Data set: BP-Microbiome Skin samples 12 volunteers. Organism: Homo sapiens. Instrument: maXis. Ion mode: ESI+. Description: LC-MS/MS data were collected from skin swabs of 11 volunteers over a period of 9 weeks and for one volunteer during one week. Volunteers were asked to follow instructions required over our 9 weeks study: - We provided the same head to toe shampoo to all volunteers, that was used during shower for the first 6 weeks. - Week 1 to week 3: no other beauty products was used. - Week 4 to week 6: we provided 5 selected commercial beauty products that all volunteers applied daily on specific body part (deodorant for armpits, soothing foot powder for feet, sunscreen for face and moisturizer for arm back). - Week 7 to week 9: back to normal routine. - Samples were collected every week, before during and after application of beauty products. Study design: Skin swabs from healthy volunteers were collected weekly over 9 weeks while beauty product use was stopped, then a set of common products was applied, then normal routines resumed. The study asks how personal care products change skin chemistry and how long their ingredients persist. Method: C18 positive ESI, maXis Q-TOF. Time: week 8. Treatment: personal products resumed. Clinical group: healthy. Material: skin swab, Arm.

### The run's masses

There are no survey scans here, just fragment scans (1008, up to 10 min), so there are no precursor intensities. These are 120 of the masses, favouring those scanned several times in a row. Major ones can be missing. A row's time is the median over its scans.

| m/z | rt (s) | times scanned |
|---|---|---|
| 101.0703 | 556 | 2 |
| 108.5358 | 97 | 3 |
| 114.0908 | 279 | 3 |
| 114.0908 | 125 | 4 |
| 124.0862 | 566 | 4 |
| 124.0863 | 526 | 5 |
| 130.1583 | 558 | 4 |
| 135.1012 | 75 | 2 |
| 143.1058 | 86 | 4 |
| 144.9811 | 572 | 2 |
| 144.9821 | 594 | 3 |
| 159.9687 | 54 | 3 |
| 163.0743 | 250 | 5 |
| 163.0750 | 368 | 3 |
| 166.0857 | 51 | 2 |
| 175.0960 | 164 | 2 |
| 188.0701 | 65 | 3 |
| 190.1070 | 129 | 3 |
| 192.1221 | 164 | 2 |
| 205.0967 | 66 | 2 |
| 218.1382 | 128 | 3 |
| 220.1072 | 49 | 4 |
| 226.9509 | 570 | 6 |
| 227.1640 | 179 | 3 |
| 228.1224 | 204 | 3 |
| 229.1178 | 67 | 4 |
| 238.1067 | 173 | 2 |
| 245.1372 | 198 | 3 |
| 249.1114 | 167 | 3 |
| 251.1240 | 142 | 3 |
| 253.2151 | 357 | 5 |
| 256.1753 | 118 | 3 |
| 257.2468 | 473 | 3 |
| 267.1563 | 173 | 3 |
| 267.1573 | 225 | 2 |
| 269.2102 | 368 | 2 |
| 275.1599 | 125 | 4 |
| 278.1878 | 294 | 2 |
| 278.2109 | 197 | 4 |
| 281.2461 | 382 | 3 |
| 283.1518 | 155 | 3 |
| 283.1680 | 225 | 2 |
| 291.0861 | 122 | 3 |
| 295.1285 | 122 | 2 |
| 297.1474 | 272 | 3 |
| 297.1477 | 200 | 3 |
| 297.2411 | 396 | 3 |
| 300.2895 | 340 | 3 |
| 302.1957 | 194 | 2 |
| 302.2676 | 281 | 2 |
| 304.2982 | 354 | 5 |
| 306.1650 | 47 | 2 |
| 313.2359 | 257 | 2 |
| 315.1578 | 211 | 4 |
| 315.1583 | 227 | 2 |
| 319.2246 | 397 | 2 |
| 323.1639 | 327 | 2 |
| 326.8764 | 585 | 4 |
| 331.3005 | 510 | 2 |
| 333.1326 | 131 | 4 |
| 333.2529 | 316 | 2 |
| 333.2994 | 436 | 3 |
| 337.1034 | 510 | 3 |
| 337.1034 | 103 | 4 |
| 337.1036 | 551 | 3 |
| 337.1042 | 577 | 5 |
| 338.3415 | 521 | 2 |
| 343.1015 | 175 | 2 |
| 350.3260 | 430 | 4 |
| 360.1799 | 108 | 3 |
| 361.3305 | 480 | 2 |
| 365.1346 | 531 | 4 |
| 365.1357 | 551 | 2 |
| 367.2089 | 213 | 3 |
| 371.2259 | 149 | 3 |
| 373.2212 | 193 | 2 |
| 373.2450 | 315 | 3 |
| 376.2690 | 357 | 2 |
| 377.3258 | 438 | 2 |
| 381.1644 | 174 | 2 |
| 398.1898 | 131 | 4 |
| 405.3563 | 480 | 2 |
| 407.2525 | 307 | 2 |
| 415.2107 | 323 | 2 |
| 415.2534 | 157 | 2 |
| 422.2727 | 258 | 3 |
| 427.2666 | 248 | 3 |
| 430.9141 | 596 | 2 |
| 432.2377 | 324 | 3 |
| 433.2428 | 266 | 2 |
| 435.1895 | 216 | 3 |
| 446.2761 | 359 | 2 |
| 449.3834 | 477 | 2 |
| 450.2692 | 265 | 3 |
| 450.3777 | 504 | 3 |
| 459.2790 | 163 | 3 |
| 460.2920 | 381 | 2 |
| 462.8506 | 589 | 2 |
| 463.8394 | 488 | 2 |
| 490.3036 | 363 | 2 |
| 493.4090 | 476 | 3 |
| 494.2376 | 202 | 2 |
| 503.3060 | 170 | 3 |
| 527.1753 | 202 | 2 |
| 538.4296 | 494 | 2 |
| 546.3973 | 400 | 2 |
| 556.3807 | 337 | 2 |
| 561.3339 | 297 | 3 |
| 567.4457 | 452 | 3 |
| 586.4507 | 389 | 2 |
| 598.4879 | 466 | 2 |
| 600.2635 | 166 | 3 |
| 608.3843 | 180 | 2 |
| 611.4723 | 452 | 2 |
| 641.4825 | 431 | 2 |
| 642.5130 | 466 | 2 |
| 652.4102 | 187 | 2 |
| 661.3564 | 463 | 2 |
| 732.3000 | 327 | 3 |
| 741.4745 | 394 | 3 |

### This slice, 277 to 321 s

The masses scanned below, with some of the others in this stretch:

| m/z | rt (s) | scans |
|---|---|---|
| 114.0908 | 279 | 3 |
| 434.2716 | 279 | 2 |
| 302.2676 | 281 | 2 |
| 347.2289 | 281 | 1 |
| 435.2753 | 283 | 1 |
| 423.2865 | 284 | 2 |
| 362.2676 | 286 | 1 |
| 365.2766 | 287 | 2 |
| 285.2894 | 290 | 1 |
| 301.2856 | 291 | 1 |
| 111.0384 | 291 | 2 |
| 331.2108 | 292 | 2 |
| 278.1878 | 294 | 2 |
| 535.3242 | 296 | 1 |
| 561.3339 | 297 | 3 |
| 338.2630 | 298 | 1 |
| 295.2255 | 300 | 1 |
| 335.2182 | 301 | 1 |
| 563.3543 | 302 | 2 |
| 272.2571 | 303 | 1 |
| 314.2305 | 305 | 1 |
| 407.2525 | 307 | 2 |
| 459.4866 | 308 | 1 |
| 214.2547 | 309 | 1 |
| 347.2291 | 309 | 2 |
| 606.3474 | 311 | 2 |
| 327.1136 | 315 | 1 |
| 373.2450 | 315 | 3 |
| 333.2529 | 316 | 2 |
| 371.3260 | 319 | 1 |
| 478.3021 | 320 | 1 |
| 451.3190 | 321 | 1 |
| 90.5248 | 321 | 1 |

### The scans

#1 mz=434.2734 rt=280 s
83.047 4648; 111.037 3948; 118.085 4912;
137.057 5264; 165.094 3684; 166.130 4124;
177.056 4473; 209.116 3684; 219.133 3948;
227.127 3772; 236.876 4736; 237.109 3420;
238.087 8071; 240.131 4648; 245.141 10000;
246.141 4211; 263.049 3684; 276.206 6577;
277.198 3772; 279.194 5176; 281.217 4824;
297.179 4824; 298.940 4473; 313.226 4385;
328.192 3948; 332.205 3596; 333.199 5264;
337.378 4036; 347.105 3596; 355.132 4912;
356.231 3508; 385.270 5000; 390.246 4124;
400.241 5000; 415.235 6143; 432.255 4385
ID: Tentative composition C21H40NO8+. This spectrum alone may not be enough to confirm it. Much of the strong signal is not assigned to this ion.

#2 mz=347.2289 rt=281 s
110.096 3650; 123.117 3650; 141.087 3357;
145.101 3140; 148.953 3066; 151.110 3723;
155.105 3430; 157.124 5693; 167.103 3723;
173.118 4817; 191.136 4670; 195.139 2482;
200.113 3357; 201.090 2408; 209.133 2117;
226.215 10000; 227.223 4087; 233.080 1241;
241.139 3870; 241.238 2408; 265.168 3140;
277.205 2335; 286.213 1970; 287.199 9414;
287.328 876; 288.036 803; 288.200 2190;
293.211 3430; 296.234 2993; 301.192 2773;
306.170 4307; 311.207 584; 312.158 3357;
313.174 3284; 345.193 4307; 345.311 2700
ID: By mass alone: 123.117 C9H15+, 110.096 C7H12N+. No confident formula. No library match.

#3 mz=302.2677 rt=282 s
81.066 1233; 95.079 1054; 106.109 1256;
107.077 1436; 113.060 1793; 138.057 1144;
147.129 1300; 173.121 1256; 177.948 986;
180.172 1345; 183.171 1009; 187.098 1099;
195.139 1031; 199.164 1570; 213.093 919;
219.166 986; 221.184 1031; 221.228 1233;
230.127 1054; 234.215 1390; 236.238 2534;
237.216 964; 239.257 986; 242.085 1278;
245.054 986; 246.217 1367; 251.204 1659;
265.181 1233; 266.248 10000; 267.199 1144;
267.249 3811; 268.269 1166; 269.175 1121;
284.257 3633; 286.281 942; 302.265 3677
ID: Tentative composition C17H36NO3+. A better scan would help confirm this.

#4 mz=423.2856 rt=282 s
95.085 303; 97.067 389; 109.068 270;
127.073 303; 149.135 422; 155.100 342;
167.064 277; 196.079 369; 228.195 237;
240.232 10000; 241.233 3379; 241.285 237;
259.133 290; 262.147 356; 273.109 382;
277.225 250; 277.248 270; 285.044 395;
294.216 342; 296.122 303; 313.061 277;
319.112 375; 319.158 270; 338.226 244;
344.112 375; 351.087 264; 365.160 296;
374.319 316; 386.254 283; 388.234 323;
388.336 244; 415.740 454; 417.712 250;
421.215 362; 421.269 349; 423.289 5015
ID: Likely CCCCCCCCCCCC(=O)NCCC[N+](C)(C)CC(O)CS(=O)(=O)[O-] or a close isomer (C20H42N2O5S, [M+H]+). Estimated probability 0.70. Likely class: Fatty Acyls. A better scan would help confirm this.
Peak formulas, by exact mass: m/z 423.289 C20H43N2O5S+ precursor; m/z 240.232 C15H30NO+

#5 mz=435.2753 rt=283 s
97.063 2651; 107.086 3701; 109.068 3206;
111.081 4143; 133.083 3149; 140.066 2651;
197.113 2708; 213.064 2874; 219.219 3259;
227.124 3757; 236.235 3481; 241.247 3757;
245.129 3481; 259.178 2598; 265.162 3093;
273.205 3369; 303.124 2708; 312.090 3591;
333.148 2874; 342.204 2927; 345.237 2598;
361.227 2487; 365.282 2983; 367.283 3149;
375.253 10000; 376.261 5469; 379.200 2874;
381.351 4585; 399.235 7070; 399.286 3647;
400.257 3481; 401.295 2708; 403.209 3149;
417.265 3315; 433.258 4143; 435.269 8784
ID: Mass differences fit H2O to 417.265, C2H4O2 to 375.253. By mass alone: 107.086 C8H11+. No confident formula. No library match.

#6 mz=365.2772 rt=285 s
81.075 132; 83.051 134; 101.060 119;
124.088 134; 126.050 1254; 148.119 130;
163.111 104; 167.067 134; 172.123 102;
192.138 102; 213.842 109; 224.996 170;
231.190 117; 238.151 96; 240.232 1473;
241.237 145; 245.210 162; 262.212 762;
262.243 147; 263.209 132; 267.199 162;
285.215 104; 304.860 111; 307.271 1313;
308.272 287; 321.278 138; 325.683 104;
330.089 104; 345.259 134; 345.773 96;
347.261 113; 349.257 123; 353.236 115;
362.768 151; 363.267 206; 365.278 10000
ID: Tentatively Lauramidopropyl betaine, CCCCCCCCCCCC(=O)NCCC[N+](C)(C)CC(=O)[O-] or a related isomer (C19H38N2O3, [M+Na]+). Estimated probability 0.62.
Peak formulas, by exact mass: m/z 365.278 C19H38N2NaO3+ precursor; m/z 263.209 C14H28N2NaO+; m/z 262.212 C15H29NNaO+; m/z 245.210 C14H29O3+; m/z 240.232 C15H30NO+; m/z 192.138 C12H18NO+; m/z 167.067 C7H12NaO3+; m/z 101.060 C5H9O2+

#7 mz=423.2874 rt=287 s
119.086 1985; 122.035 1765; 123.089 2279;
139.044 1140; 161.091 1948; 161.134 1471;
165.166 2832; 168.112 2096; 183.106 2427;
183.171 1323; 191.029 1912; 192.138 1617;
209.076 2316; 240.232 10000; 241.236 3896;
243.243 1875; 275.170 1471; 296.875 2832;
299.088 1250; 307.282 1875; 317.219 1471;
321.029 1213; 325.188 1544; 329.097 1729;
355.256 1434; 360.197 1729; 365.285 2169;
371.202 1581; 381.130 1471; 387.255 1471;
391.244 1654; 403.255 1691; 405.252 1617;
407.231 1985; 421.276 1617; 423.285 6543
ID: Tentative composition C20H43N2O5S+. A better scan would help confirm this.

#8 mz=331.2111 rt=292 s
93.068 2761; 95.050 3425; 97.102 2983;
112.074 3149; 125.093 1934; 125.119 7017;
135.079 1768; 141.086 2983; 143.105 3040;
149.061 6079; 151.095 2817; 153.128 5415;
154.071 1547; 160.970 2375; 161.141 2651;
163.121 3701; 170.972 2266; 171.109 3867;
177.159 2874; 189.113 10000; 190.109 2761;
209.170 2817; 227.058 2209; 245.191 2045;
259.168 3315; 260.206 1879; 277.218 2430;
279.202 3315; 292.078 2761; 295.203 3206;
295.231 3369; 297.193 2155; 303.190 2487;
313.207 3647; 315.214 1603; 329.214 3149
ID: By mass alone: 97.102 C7H13+, 95.050 C6H7O+. No confident formula. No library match.

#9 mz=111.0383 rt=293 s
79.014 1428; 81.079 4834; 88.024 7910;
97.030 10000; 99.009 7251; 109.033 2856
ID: No confident formula. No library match.

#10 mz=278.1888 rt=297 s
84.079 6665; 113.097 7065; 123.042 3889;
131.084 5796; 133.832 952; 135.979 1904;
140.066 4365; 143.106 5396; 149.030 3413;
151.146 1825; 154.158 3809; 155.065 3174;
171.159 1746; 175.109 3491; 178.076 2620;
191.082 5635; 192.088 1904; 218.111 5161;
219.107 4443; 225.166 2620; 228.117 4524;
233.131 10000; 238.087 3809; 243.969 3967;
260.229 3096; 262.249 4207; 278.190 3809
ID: Tentative composition C20H24N+. A better scan would help confirm this. Much of the strong signal is not assigned to this ion.

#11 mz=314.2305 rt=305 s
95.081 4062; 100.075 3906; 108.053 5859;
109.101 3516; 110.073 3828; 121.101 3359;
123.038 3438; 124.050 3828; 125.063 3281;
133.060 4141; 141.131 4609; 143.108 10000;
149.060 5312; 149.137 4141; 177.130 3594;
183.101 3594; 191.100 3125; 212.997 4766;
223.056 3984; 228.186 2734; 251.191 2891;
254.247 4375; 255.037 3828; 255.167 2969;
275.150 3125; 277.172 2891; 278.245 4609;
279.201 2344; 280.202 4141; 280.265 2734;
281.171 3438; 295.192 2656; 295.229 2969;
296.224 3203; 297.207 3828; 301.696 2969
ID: By mass alone: 109.101 C8H13+. No confident formula. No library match.

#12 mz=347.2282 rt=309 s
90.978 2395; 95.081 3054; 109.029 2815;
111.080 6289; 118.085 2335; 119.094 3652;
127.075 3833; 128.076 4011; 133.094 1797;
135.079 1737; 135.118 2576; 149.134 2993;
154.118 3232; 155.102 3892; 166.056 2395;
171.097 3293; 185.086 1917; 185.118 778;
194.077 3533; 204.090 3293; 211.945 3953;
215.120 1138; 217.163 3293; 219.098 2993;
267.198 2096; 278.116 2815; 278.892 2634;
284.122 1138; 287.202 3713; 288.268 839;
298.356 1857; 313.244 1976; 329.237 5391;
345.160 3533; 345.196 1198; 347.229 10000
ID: By mass alone: 135.118 C10H15+, 118.085 C5H12NO2+. No confident formula. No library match.

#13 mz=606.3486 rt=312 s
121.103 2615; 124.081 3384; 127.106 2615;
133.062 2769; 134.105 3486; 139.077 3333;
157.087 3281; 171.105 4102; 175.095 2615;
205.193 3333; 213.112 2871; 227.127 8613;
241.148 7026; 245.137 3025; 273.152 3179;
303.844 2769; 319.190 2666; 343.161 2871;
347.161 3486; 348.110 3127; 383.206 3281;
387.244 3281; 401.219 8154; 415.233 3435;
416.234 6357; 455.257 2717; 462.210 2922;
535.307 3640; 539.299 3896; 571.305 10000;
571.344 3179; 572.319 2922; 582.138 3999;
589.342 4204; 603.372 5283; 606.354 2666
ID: Composition C29H52NO12+; not identified further. Estimated probability 0.96. Likely class: Glycerolipids. A better scan would help confirm this.
Peak formulas, by exact mass: m/z 606.354 C29H52NO12+ precursor; m/z 535.307 C26H47O11+ (C3H5NO lost); m/z 415.233 C21H35O8+; m/z 401.219 C20H33O8+; m/z 383.206 C20H31O7+; m/z 343.161 C13H27O10+; m/z 319.190 C19H27O4+; m/z 245.137 C12H21O5+; m/z 227.127 C12H19O4+; m/z 213.112 C11H17O4+; m/z 205.193 C15H25+; m/z 175.095 C8H15O4+; m/z 157.087 C8H13O3+

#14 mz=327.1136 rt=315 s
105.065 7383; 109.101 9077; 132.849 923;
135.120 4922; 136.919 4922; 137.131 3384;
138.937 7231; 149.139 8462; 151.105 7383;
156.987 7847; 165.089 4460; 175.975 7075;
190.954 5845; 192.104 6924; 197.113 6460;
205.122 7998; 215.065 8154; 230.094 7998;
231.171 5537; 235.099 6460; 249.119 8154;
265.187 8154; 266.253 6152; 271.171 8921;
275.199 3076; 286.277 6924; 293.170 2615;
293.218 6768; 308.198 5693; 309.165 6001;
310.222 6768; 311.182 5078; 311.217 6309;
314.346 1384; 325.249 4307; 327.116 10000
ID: By mass alone: 109.101 C8H13+. No confident formula. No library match.

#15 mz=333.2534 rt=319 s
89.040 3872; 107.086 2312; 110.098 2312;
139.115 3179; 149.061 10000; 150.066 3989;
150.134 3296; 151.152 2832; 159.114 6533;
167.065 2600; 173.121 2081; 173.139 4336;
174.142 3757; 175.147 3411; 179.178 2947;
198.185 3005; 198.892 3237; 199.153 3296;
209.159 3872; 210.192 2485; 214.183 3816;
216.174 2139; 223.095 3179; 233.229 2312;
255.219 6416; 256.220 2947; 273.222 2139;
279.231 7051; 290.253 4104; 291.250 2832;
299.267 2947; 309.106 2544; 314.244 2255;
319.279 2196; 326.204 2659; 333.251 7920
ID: Mass differences fit H2S to 299.267. By mass alone: 107.086 C8H11+, 89.040 C7H5+. Ranked ion formulas (unconfirmed): C20H33N2O2+, score 0.24. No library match.

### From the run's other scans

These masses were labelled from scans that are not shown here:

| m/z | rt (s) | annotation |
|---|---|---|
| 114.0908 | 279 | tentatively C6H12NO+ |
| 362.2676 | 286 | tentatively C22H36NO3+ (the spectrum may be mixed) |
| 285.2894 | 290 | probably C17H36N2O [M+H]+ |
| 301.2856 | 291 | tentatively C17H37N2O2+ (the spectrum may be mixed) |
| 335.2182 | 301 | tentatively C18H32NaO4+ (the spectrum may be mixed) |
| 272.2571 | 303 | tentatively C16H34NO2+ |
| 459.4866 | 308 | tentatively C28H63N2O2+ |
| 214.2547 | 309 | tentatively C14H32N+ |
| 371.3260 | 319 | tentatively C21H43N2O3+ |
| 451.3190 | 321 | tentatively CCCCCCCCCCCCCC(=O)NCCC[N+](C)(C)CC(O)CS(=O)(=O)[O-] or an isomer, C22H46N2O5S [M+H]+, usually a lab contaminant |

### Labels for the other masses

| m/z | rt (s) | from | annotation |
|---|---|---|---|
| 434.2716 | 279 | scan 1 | tentatively C21H40NO8+ (the spectrum may be mixed) |
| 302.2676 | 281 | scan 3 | tentatively C17H36NO3+ |
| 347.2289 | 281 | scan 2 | unknown |
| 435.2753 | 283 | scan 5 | unknown |
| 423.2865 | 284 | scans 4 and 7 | likely CCCCCCCCCCCC(=O)NCCC[N+](C)(C)CC(O)CS(=O)(=O)[O-] or an isomer, C20H42N2O5S [M+H]+, usually a lab contaminant |
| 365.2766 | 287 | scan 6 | tentatively Lauramidopropyl betaine or an isomer, C19H38N2O3 [M+Na]+, usually a lab contaminant |
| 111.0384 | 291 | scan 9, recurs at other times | unknown (perhaps background, or a peak's tail) |
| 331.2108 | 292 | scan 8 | unknown |
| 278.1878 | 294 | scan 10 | tentatively C20H24N+ (the spectrum may be mixed) |
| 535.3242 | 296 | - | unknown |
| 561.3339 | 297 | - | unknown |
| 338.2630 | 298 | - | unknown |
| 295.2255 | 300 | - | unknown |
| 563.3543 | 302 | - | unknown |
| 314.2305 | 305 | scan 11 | unknown |
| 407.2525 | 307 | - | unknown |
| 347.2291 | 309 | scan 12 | unknown |
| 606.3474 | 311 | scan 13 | probably C29H52NO12+ |
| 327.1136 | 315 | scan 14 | unknown |
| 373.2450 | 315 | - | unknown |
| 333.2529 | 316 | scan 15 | unknown |
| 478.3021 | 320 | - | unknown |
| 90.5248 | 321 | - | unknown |